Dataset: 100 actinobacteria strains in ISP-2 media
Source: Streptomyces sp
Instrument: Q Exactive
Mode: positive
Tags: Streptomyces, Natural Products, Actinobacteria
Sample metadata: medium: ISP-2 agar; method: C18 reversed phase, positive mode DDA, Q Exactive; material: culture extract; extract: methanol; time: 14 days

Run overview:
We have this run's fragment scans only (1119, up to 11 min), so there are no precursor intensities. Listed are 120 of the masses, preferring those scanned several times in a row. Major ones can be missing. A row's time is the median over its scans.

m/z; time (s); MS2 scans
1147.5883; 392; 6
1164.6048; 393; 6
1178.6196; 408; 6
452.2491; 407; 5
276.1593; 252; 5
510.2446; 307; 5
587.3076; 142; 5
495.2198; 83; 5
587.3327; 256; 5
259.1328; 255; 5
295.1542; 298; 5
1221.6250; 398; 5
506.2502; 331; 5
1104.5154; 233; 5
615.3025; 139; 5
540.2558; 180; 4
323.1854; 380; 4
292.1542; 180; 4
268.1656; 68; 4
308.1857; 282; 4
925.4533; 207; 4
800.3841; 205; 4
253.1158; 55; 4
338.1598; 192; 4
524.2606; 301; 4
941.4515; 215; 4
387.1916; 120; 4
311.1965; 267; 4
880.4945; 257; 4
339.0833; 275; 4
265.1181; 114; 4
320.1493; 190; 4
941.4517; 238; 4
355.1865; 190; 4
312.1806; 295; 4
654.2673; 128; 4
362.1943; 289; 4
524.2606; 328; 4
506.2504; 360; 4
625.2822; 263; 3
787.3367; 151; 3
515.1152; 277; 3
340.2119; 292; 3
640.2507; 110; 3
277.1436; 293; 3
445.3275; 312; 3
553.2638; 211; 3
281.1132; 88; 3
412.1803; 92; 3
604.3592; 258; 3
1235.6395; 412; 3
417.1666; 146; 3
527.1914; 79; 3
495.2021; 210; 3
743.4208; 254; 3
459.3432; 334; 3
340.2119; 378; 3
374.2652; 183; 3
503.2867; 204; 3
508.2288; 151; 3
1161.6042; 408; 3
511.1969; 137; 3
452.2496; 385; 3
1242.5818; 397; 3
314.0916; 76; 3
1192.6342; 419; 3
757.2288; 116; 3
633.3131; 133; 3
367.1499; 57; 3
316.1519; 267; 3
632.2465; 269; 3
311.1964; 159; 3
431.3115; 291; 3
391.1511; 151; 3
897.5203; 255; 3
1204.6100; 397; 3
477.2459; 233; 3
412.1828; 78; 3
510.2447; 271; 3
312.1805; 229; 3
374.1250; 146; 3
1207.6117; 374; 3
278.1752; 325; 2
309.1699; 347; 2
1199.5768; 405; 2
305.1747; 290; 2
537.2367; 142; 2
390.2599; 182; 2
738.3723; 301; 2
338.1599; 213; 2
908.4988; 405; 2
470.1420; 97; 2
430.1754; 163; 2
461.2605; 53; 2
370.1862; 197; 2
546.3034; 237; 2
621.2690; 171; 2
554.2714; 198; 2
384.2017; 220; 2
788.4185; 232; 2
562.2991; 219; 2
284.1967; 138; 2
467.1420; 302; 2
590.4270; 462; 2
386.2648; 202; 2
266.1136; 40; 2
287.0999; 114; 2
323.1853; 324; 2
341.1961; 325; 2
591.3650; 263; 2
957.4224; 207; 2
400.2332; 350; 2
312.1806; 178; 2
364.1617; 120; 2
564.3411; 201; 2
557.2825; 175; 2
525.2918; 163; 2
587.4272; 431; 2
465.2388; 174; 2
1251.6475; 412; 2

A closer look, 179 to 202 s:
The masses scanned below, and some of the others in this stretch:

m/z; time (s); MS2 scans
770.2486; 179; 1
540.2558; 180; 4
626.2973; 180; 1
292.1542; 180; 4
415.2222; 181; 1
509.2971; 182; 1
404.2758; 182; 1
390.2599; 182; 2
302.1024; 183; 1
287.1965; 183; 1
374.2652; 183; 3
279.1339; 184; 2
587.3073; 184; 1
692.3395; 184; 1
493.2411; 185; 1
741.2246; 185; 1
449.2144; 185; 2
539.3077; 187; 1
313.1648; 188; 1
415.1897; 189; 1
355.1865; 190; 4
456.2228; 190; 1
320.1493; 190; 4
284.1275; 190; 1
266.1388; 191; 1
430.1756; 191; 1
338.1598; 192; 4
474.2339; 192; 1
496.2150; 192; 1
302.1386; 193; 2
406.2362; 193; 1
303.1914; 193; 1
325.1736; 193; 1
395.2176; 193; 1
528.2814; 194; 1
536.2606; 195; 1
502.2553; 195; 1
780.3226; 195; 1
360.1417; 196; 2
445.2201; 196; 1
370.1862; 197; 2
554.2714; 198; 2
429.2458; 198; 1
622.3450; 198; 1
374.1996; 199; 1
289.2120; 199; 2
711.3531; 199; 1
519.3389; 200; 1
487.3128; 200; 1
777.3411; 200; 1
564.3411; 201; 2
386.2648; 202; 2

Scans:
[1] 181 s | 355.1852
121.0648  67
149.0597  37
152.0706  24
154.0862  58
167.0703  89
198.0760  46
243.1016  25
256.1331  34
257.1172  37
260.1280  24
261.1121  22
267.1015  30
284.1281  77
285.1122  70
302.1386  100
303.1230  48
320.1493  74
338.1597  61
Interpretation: Ion C17H27N2O6+, likely [M+NH4]+ of C17H23NO6; structure open. Estimated probability 0.96.
Peaks: m/z 121.0648 C8H9O+ | m/z 149.0597 C9H9O2+ | m/z 152.0706 C8H10NO2+ | m/z 154.0862 C8H12NO2+ | m/z 167.0703 C9H11O3+ | m/z 198.0760 C9H12NO4+ | m/z 243.1016 C15H15O3+ | m/z 256.1331 C16H18NO2+ | m/z 257.1172 C16H17O3+ | m/z 260.1280 C15H18NO3+ | m/z 261.1121 C15H17O4+ | m/z 284.1281 C17H18NO3+ | m/z 302.1386 C17H20NO4+ (loss of 2 H2O + NH3) | m/z 320.1493 C17H22NO5+ (loss of H2O + NH3) | m/z 338.1597 C17H24NO6+ (loss of NH3)

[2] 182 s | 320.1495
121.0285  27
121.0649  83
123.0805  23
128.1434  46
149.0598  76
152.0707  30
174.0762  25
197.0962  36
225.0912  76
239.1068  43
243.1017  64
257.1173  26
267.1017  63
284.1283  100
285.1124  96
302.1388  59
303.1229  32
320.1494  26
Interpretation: Comes out with scan 1, and together they fit one molecule, C17H23NO6, as [M+NH4]+ there and [M+H-H2O]+ here. That would make the ion C17H22NO5+.
Peaks: m/z 121.0285 C7H5O2+ | m/z 121.0649 C8H9O+ | m/z 123.0805 C8H11O+ | m/z 149.0598 C9H9O2+ | m/z 152.0707 C8H10NO2+ | m/z 174.0762 C7H12NO4+ | m/z 197.0962 C14H13O+ | m/z 225.0912 C15H13O2+ | m/z 239.1068 C16H15O2+ | m/z 243.1017 C15H15O3+ (loss of C2H7NO2) | m/z 257.1173 C16H17O3+ (loss of CH5NO2) | m/z 267.1017 C17H15O3+ (loss of 2 H2O + NH3) | m/z 284.1283 C17H18NO3+ (loss of 2 H2O) | m/z 285.1124 C17H17O4+ (loss of H2O + NH3) | m/z 302.1388 C17H20NO4+ (loss of H2O) | m/z 303.1229 C17H19O5+ (loss of NH3) | m/z 320.1494 precursor

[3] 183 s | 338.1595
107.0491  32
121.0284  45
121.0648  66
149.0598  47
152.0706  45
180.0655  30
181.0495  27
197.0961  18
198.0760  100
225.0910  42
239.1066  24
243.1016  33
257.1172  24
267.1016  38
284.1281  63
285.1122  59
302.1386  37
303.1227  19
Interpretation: Elutes with scan 1, and the two masses fit one molecule, C17H23NO6, as [M+NH4]+ there and [M+H]+ here. The ion is then C17H24NO6+.
Peaks: m/z 107.0491 C7H7O+ | m/z 121.0284 C7H5O2+ | m/z 121.0648 C8H9O+ | m/z 149.0598 C9H9O2+ | m/z 152.0706 C8H10NO2+ | m/z 180.0655 C9H10NO3+ | m/z 181.0495 C9H9O4+ | m/z 197.0961 C14H13O+ | m/z 198.0760 C9H12NO4+ | m/z 225.0910 C15H13O2+ | m/z 239.1066 C16H15O2+ | m/z 243.1016 C15H15O3+ | m/z 257.1172 C16H17O3+ | m/z 267.1016 C17H15O3+ | m/z 284.1281 C17H18NO3+ (loss of 3 H2O) | m/z 285.1122 C17H17O4+ (loss of 2 H2O + NH3) | m/z 302.1386 C17H20NO4+ (loss of 2 H2O) | m/z 303.1227 C17H19O5+ (loss of H2O + NH3)

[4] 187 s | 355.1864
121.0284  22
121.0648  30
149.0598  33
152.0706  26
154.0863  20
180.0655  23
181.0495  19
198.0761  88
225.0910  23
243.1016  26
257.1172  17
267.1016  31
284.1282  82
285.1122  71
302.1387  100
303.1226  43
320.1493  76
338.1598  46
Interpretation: Ion C17H27N2O6+, likely [M+NH4]+ of C17H23NO6; structure open. Estimated probability 0.97.
Peaks: m/z 121.0284 C7H5O2+ | m/z 121.0648 C8H9O+ | m/z 149.0598 C9H9O2+ | m/z 152.0706 C8H10NO2+ | m/z 154.0863 C8H12NO2+ | m/z 180.0655 C9H10NO3+ | m/z 181.0495 C9H9O4+ | m/z 198.0761 C9H12NO4+ | m/z 225.0910 C15H13O2+ | m/z 243.1016 C15H15O3+ | m/z 257.1172 C16H17O3+ | m/z 284.1282 C17H18NO3+ | m/z 302.1387 C17H20NO4+ (loss of 2 H2O + NH3) | m/z 320.1493 C17H22NO5+ (loss of H2O + NH3) | m/z 338.1598 C17H24NO6+ (loss of NH3)

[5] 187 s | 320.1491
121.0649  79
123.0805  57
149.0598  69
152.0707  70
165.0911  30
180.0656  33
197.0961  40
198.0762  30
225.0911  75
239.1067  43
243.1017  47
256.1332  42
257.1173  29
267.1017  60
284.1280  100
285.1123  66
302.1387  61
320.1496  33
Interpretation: Comes out with scan 1, and the two masses fit one molecule, C17H23NO6, as [M+NH4]+ there and [M+H-H2O]+ here. The ion is then C17H22NO5+.
Peaks: m/z 121.0649 C8H9O+ | m/z 123.0805 C8H11O+ | m/z 149.0598 C9H9O2+ | m/z 152.0707 C8H10NO2+ | m/z 165.0911 C10H13O2+ | m/z 180.0656 C9H10NO3+ | m/z 197.0961 C14H13O+ | m/z 198.0762 C9H12NO4+ | m/z 225.0911 C15H13O2+ | m/z 239.1067 C16H15O2+ | m/z 243.1017 C15H15O3+ (loss of C2H7NO2) | m/z 256.1332 C16H18NO2+ (loss of CH2O2 + H2O) | m/z 257.1173 C16H17O3+ (loss of CH5NO2) | m/z 267.1017 C17H15O3+ (loss of 2 H2O + NH3) | m/z 284.1280 C17H18NO3+ (loss of 2 H2O) | m/z 285.1123 C17H17O4+ (loss of H2O + NH3) | m/z 302.1387 C17H20NO4+ (loss of H2O) | m/z 320.1496 precursor

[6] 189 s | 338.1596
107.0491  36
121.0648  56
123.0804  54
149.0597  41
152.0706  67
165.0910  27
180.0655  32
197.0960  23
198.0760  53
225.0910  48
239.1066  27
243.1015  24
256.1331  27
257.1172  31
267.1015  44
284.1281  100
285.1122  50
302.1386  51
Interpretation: Comes out with scan 1, and the two masses fit one molecule, C17H23NO6, as [M+NH4]+ there and [M+H]+ here. So this ion is probably C17H24NO6+.
Peaks: m/z 107.0491 C7H7O+ | m/z 121.0648 C8H9O+ | m/z 123.0804 C8H11O+ | m/z 149.0597 C9H9O2+ | m/z 152.0706 C8H10NO2+ | m/z 165.0910 C10H13O2+ | m/z 180.0655 C9H10NO3+ | m/z 197.0960 C14H13O+ | m/z 198.0760 C9H12NO4+ | m/z 225.0910 C15H13O2+ | m/z 239.1066 C16H15O2+ | m/z 243.1015 C15H15O3+ | m/z 256.1331 C16H18NO2+ | m/z 257.1172 C16H17O3+ | m/z 267.1015 C17H15O3+ | m/z 284.1281 C17H18NO3+ (loss of 3 H2O) | m/z 285.1122 C17H17O4+ (loss of 2 H2O + NH3) | m/z 302.1386 C17H20NO4+ (loss of 2 H2O)

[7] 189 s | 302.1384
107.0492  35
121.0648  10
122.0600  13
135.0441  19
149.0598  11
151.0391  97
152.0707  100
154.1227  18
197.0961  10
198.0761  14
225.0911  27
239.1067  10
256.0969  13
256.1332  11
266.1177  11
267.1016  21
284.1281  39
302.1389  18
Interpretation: Elutes with scan 1, and together they fit one molecule, C17H23NO6, as [M+NH4]+ there and [M+H-2H2O]+ here. That would make the ion C17H20NO4+.
Peaks: m/z 107.0492 C7H7O+ | m/z 121.0648 C8H9O+ | m/z 122.0600 C7H8NO+ | m/z 135.0441 C8H7O2+ | m/z 149.0598 C9H9O2+ | m/z 151.0391 C8H7O3+ | m/z 152.0707 C8H10NO2+ | m/z 154.1227 C9H16NO+ | m/z 197.0961 C14H13O+ | m/z 198.0761 C9H12NO4+ | m/z 225.0911 C15H13O2+ (loss of C2H7NO2) | m/z 239.1067 C16H15O2+ (loss of CH5NO2) | m/z 256.0969 C15H14NO3+ (loss of C2H6O) | m/z 256.1332 C16H18NO2+ (loss of CH2O2) | m/z 266.1177 C17H16NO2+ (loss of 2 H2O) | m/z 267.1016 C17H15O3+ (loss of H2O + NH3) | m/z 284.1281 C17H18NO3+ (loss of H2O) | m/z 302.1389 precursor

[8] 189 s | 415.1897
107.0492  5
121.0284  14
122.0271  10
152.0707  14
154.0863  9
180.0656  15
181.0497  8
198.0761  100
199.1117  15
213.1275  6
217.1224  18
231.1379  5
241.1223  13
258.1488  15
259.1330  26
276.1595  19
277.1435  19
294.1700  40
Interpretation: Ion C19H31N2O6S+, likely [M+H]+ of C19H30N2O6S; structure open. Estimated probability 0.84.
Peaks: m/z 107.0492 C7H7O+ | m/z 121.0284 C7H5O2+ | m/z 122.0271 C3H8NO2S+ | m/z 152.0707 C8H10NO2+ | m/z 154.0863 C8H12NO2+ | m/z 180.0656 C9H10NO3+ | m/z 181.0497 C9H9O4+ | m/z 198.0761 C9H12NO4+ | m/z 199.1117 C14H15O+ | m/z 213.1275 C15H17O+ | m/z 217.1224 C14H17O2+ | m/z 231.1379 C15H19O2+ | m/z 258.1488 C16H20NO2+ | m/z 259.1330 C16H19O3+ | m/z 276.1595 C16H22NO3+ | m/z 277.1435 C16H21O4+ | m/z 294.1700 C16H24NO4+

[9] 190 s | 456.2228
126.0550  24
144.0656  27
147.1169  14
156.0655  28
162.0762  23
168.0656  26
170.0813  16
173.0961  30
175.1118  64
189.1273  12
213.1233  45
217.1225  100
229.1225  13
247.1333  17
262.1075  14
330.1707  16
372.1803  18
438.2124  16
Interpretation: Best ion formula, uncertain: C22H34NO9+. Estimated probability 0.80.
Peaks: m/z 126.0550 C6H8NO2+ | m/z 144.0656 C6H10NO3+ | m/z 147.1169 C11H15+ | m/z 156.0655 C7H10NO3+ | m/z 162.0762 C6H12NO4+ | m/z 168.0656 C8H10NO3+ | m/z 170.0813 C8H12NO3+ | m/z 173.0961 C12H13O+ | m/z 175.1118 C12H15O+ | m/z 189.1273 C13H17O+ | m/z 217.1225 C14H17O2+ | m/z 229.1225 C15H17O2+ | m/z 247.1333 C15H19O3+ | m/z 262.1075 C14H16NO4+ | m/z 330.1707 C19H24NO4+ | m/z 372.1803 C21H26NO5+ | m/z 438.2124 C22H32NO8+ (loss of H2O)

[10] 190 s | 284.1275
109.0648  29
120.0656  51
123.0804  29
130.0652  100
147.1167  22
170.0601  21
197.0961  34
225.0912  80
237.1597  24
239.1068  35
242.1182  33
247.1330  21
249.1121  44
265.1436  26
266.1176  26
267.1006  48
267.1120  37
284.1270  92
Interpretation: Best ion formula, uncertain: C17H18NO3+. Estimated probability 0.85.
Peaks: m/z 109.0648 C7H9O+ | m/z 120.0656 C4H10NO3+ | m/z 123.0804 C8H11O+ | m/z 130.0652 C9H8N+ | m/z 147.1167 C11H15+ | m/z 170.0601 C11H8NO+ | m/z 197.0961 C14H13O+ (loss of C3H5NO2) | m/z 225.0912 C15H13O2+ (loss of C2H5NO) | m/z 239.1068 C16H15O2+ (loss of CH3NO) | m/z 242.1182 C15H16NO2+ (loss of C2H2O) | m/z 266.1176 C17H16NO2+ (loss of H2O) | m/z 267.1006 C17H15O3+ (loss of NH3) | m/z 284.1270 precursor

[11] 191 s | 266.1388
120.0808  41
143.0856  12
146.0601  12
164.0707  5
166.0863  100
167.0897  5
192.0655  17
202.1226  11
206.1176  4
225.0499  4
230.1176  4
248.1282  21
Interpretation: Composition C14H20NO4+; not identified further. Estimated probability 1.00. Likely class: Carboxylic acids and derivatives.
Peaks: m/z 120.0808 C8H10N+ | m/z 143.0856 C11H11+ | m/z 146.0601 C9H8NO+ | m/z 164.0707 C9H10NO2+ | m/z 166.0863 C9H12NO2+ | m/z 192.0655 C10H10NO3+ (loss of C4H10O) | m/z 202.1226 C13H16NO+ (loss of CH2O2 + H2O) | m/z 206.1176 C12H16NO2+ (loss of C2H4O2) | m/z 230.1176 C14H16NO2+ (loss of 2 H2O) | m/z 248.1282 C14H18NO3+ (loss of H2O)

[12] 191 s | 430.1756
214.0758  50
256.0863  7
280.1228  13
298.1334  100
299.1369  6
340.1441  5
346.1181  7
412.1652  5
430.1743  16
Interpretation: Neutral losses: C5H8O4 to 298.1334. Formula: undetermined. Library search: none.

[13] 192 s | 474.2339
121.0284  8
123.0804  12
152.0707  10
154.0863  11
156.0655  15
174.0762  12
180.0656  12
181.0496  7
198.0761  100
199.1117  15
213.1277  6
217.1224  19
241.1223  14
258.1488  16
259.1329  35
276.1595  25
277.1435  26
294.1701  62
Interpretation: Best ion formula, uncertain: C22H36NO10+. Estimated probability 0.84.
Peaks: m/z 121.0284 C7H5O2+ | m/z 123.0804 C8H11O+ | m/z 152.0707 C8H10NO2+ | m/z 154.0863 C8H12NO2+ | m/z 156.0655 C7H10NO3+ | m/z 174.0762 C7H12NO4+ | m/z 180.0656 C9H10NO3+ | m/z 181.0496 C9H9O4+ | m/z 198.0761 C9H12NO4+ | m/z 199.1117 C14H15O+ | m/z 213.1277 C15H17O+ | m/z 217.1224 C14H17O2+ | m/z 241.1223 C16H17O2+ | m/z 258.1488 C16H20NO2+ | m/z 259.1329 C16H19O3+ | m/z 276.1595 C16H22NO3+ | m/z 277.1435 C16H21O4+ | m/z 294.1701 C16H24NO4+

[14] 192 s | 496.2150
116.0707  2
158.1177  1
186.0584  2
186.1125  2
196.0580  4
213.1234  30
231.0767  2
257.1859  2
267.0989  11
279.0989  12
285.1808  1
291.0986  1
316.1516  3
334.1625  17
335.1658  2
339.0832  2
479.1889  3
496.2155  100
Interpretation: Best ion formula, uncertain: C22H35NNaO10+. Another ion of the same compound would help confirm this.

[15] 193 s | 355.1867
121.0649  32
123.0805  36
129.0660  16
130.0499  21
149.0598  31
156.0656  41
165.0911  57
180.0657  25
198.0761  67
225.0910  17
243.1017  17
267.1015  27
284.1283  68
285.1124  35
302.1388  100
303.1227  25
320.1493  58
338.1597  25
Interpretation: Ion C17H27N2O6+, likely [M+NH4]+ of C17H23NO6; structure open. Estimated probability 0.96.
Peaks: m/z 121.0649 C8H9O+ | m/z 123.0805 C8H11O+ | m/z 129.0660 C5H9N2O2+ | m/z 130.0499 C5H8NO3+ | m/z 149.0598 C9H9O2+ | m/z 156.0656 C7H10NO3+ | m/z 165.0911 C10H13O2+ | m/z 180.0657 C9H10NO3+ | m/z 198.0761 C9H12NO4+ | m/z 225.0910 C15H13O2+ | m/z 243.1017 C15H15O3+ | m/z 284.1283 C17H18NO3+ | m/z 302.1388 C17H20NO4+ (loss of 2 H2O + NH3) | m/z 320.1493 C17H22NO5+ (loss of H2O + NH3) | m/z 338.1597 C17H24NO6+ (loss of NH3)

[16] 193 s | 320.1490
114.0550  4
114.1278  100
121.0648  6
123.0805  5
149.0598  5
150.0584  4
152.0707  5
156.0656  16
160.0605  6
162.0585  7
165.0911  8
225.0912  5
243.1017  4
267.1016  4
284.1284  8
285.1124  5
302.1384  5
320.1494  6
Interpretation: This mass peaks at the same time as that of scan 1, and the two masses fit one molecule, C17H23NO6, as [M+NH4]+ there and [M+H-H2O]+ here. So this ion is probably C17H22NO5+.
Peaks: m/z 114.1278 C7H16N+ | m/z 121.0648 C8H9O+ | m/z 123.0805 C8H11O+ | m/z 149.0598 C9H9O2+ | m/z 152.0707 C8H10NO2+ | m/z 156.0656 C7H10NO3+ | m/z 160.0605 C6H10NO4+ | m/z 165.0911 C10H13O2+ | m/z 225.0912 C15H13O2+ | m/z 243.1017 C15H15O3+ (loss of C2H7NO2) | m/z 267.1016 C17H15O3+ (loss of 2 H2O + NH3) | m/z 284.1284 C17H18NO3+ (loss of 2 H2O) | m/z 285.1124 C17H17O4+ (loss of H2O + NH3) | m/z 302.1384 C17H20NO4+ (loss of H2O) | m/z 320.1494 precursor

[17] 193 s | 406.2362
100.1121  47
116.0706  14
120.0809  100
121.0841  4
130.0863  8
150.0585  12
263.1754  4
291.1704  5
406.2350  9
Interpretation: By mass alone: 130.0863 C6H12NO2+, 120.0809 C8H10N+, 116.0706 C5H10NO2+, 100.1121 C6H14N+. Often a marker: 120.0809 (phenylalanine immonium); isomers are possible. Formula: undetermined. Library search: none.

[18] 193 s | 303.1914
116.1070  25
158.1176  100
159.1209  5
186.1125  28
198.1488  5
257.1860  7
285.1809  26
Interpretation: Ion C14H27N2O5+, likely [M+H]+ of C14H26N2O5; structure open. Estimated probability 0.99. Likely class: Carboxylic acids and derivatives.
Peaks: m/z 116.1070 C6H14NO+ | m/z 158.1176 C8H16NO2+ | m/z 186.1125 C9H16NO3+ | m/z 198.1488 C11H20NO2+ | m/z 257.1860 C13H25N2O3+ (loss of CH2O2) | m/z 285.1809 C14H25N2O4+ (loss of H2O)

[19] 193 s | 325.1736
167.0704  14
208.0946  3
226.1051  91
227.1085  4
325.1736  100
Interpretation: Appears at about the same time as scan 18, and together they fit one molecule, C14H26N2O5, as [M+H]+ there and [M+Na]+ here. That would make the ion C14H26N2NaO5+.
Peaks: m/z 167.0704 C9H11O3+ | m/z 226.1051 C9H17NNaO4+ (loss of C5H9NO) | m/z 325.1736 precursor

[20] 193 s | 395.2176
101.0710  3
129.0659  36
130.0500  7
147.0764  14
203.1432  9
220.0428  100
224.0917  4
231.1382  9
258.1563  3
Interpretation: Best ion formula, uncertain: C18H32N2NaO6+. A better scan would help confirm this. Some main peaks are unassigned, so the spectrum may be mixed.

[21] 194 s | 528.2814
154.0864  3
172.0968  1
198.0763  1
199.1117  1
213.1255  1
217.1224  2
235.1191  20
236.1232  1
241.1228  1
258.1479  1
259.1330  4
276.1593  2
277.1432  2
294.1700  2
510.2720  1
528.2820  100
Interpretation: By mass alone: 154.0864 C8H12NO2+. Formula: undetermined. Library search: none.

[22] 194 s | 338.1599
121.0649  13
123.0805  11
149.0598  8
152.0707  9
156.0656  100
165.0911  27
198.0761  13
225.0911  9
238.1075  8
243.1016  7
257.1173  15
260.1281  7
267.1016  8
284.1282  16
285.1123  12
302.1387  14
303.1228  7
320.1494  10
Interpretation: This mass peaks at the same time as that of scan 1, and the two masses fit one molecule, C17H23NO6, as [M+NH4]+ there and [M+H]+ here. The ion is then C17H24NO6+.
Peaks: m/z 121.0649 C8H9O+ | m/z 123.0805 C8H11O+ | m/z 149.0598 C9H9O2+ | m/z 152.0707 C8H10NO2+ | m/z 156.0656 C7H10NO3+ | m/z 165.0911 C10H13O2+ | m/z 198.0761 C9H12NO4+ | m/z 225.0911 C15H13O2+ | m/z 238.1075 C12H16NO4+ | m/z 243.1016 C15H15O3+ | m/z 257.1173 C16H17O3+ | m/z 260.1281 C15H18NO3+ (loss of C2H6O3) | m/z 267.1016 C17H15O3+ | m/z 284.1282 C17H18NO3+ (loss of 3 H2O) | m/z 285.1123 C17H17O4+ (loss of 2 H2O + NH3) | m/z 302.1387 C17H20NO4+ (loss of 2 H2O) | m/z 303.1228 C17H19O5+ (loss of H2O + NH3) | m/z 320.1494 C17H22NO5+ (loss of H2O)

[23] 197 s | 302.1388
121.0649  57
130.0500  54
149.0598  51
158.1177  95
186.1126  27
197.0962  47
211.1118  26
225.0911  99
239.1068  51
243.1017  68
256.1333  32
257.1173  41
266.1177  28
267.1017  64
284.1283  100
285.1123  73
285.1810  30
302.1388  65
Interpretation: This mass peaks at the same time as that of scan 1, and the two masses fit one molecule, C17H23NO6, as [M+NH4]+ there and [M+H-2H2O]+ here. That would make the ion C17H20NO4+.
Peaks: m/z 121.0649 C8H9O+ | m/z 130.0500 C5H8NO3+ | m/z 149.0598 C9H9O2+ | m/z 186.1126 C9H16NO3+ | m/z 197.0962 C14H13O+ | m/z 211.1118 C15H15O+ (loss of C2H5NO3) | m/z 225.0911 C15H13O2+ (loss of C2H7NO2) | m/z 239.1068 C16H15O2+ (loss of CH5NO2) | m/z 243.1017 C15H15O3+ (loss of C2H5NO) | m/z 256.1333 C16H18NO2+ (loss of CH2O2) | m/z 257.1173 C16H17O3+ (loss of CH3NO) | m/z 266.1177 C17H16NO2+ (loss of 2 H2O) | m/z 267.1017 C17H15O3+ (loss of H2O + NH3) | m/z 284.1283 C17H18NO3+ (loss of H2O) | m/z 285.1123 C17H17O4+ (loss of NH3) | m/z 302.1388 precursor

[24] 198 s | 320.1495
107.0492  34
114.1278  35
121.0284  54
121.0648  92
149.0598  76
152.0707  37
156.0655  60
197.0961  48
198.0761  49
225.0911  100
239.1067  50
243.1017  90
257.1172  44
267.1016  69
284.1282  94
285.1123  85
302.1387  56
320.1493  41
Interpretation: This mass peaks at the same time as that of scan 1, and together they fit one molecule, C17H23NO6, as [M+NH4]+ there and [M+H-H2O]+ here. So this ion is probably C17H22NO5+.
Peaks: m/z 107.0492 C7H7O+ | m/z 114.1278 C7H16N+ | m/z 121.0284 C7H5O2+ | m/z 121.0648 C8H9O+ | m/z 149.0598 C9H9O2+ | m/z 152.0707 C8H10NO2+ | m/z 156.0655 C7H10NO3+ | m/z 197.0961 C14H13O+ | m/z 198.0761 C9H12NO4+ | m/z 225.0911 C15H13O2+ | m/z 239.1067 C16H15O2+ | m/z 243.1017 C15H15O3+ (loss of C2H7NO2) | m/z 257.1172 C16H17O3+ (loss of CH5NO2) | m/z 267.1016 C17H15O3+ (loss of 2 H2O + NH3) | m/z 284.1282 C17H18NO3+ (loss of 2 H2O) | m/z 285.1123 C17H17O4+ (loss of H2O + NH3) | m/z 302.1387 C17H20NO4+ (loss of H2O) | m/z 320.1493 precursor

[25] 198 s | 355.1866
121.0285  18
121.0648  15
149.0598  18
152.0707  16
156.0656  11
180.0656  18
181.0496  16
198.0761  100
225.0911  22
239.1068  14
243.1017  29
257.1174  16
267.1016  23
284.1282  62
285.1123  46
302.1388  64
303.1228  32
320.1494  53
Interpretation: Ion C17H27N2O6+, likely [M+NH4]+ of C17H23NO6; structure open. Estimated probability 0.97.
Peaks: m/z 121.0285 C7H5O2+ | m/z 121.0648 C8H9O+ | m/z 149.0598 C9H9O2+ | m/z 152.0707 C8H10NO2+ | m/z 156.0656 C7H10NO3+ | m/z 180.0656 C9H10NO3+ | m/z 181.0496 C9H9O4+ | m/z 198.0761 C9H12NO4+ | m/z 225.0911 C15H13O2+ | m/z 239.1068 C16H15O2+ | m/z 243.1017 C15H15O3+ | m/z 257.1174 C16H17O3+ | m/z 284.1282 C17H18NO3+ | m/z 302.1388 C17H20NO4+ (loss of 2 H2O + NH3) | m/z 320.1494 C17H22NO5+ (loss of H2O + NH3)

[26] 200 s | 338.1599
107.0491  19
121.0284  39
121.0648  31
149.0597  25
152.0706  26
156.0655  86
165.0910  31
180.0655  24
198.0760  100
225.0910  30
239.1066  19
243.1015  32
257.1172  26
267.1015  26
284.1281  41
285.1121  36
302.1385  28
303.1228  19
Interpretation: This mass peaks at the same time as that of scan 1, and together they fit one molecule, C17H23NO6, as [M+NH4]+ there and [M+H]+ here. That would make the ion C17H24NO6+.
Peaks: m/z 107.0491 C7H7O+ | m/z 121.0284 C7H5O2+ | m/z 121.0648 C8H9O+ | m/z 149.0597 C9H9O2+ | m/z 152.0706 C8H10NO2+ | m/z 156.0655 C7H10NO3+ | m/z 165.0910 C10H13O2+ | m/z 180.0655 C9H10NO3+ | m/z 198.0760 C9H12NO4+ | m/z 225.0910 C15H13O2+ | m/z 239.1066 C16H15O2+ | m/z 243.1015 C15H15O3+ | m/z 257.1172 C16H17O3+ | m/z 267.1015 C17H15O3+ | m/z 284.1281 C17H18NO3+ (loss of 3 H2O) | m/z 285.1121 C17H17O4+ (loss of 2 H2O + NH3) | m/z 302.1385 C17H20NO4+ (loss of 2 H2O) | m/z 303.1228 C17H19O5+ (loss of H2O + NH3)

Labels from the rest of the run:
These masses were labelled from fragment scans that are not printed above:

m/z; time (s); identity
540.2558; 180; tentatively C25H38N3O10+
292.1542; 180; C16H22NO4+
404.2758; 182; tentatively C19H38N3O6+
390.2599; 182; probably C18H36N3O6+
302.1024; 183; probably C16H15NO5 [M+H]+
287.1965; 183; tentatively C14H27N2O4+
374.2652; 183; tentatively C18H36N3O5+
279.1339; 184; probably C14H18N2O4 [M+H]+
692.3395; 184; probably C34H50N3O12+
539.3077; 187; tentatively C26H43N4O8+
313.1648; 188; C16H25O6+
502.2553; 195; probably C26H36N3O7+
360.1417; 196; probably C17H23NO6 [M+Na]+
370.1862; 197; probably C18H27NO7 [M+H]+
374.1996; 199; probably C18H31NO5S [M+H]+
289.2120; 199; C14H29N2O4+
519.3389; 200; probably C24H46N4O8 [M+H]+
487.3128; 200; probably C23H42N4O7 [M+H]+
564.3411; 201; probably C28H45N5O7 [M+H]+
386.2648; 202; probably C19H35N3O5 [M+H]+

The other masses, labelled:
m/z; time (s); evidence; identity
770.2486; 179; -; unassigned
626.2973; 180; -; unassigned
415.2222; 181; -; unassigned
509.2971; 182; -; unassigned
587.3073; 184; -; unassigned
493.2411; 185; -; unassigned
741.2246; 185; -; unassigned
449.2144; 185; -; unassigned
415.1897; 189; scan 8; probably C19H30N2O6S [M+H]+
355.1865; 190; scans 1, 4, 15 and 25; probably C17H23NO6 [M+NH4]+
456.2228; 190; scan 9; tentatively C22H34NO9+
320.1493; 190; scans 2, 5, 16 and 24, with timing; probably [M+H-H2O]+ of the molecule that gives 355.1865 (C17H23NO6)
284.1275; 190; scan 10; tentatively C17H18NO3+
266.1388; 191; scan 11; C14H20NO4+
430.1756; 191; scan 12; unassigned
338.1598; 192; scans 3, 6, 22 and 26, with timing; probably [M+H]+ of the molecule that gives 355.1865 (C17H23NO6)
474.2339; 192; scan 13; tentatively C22H36NO10+
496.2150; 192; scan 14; tentatively C22H35NNaO10+
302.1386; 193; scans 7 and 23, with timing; probably [M+H-2H2O]+ of the molecule that gives 355.1865 (C17H23NO6)
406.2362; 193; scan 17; unassigned
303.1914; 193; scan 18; probably C14H26N2O5 [M+H]+
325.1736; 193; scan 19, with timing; probably [M+Na]+ of the molecule that gives 303.1914 (C14H26N2O5)
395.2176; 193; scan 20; tentatively C18H32N2NaO6+ (the spectrum may be mixed)
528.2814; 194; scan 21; unassigned
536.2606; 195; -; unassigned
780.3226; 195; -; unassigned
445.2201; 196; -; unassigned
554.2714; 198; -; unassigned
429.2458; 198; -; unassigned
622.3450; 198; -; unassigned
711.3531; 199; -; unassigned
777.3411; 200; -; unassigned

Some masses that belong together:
- At 190 s, 4 masses probably come from one molecule, C17H23NO6: 355.1865 [M+NH4]+, 338.1598 [M+H]+, 320.1493 [M+H-H2O]+ and 302.1386 [M+H-2H2O]+.
- At 193 s, 2 masses probably come from one molecule, C14H26N2O5: 303.1914 [M+H]+ and 325.1736 [M+Na]+.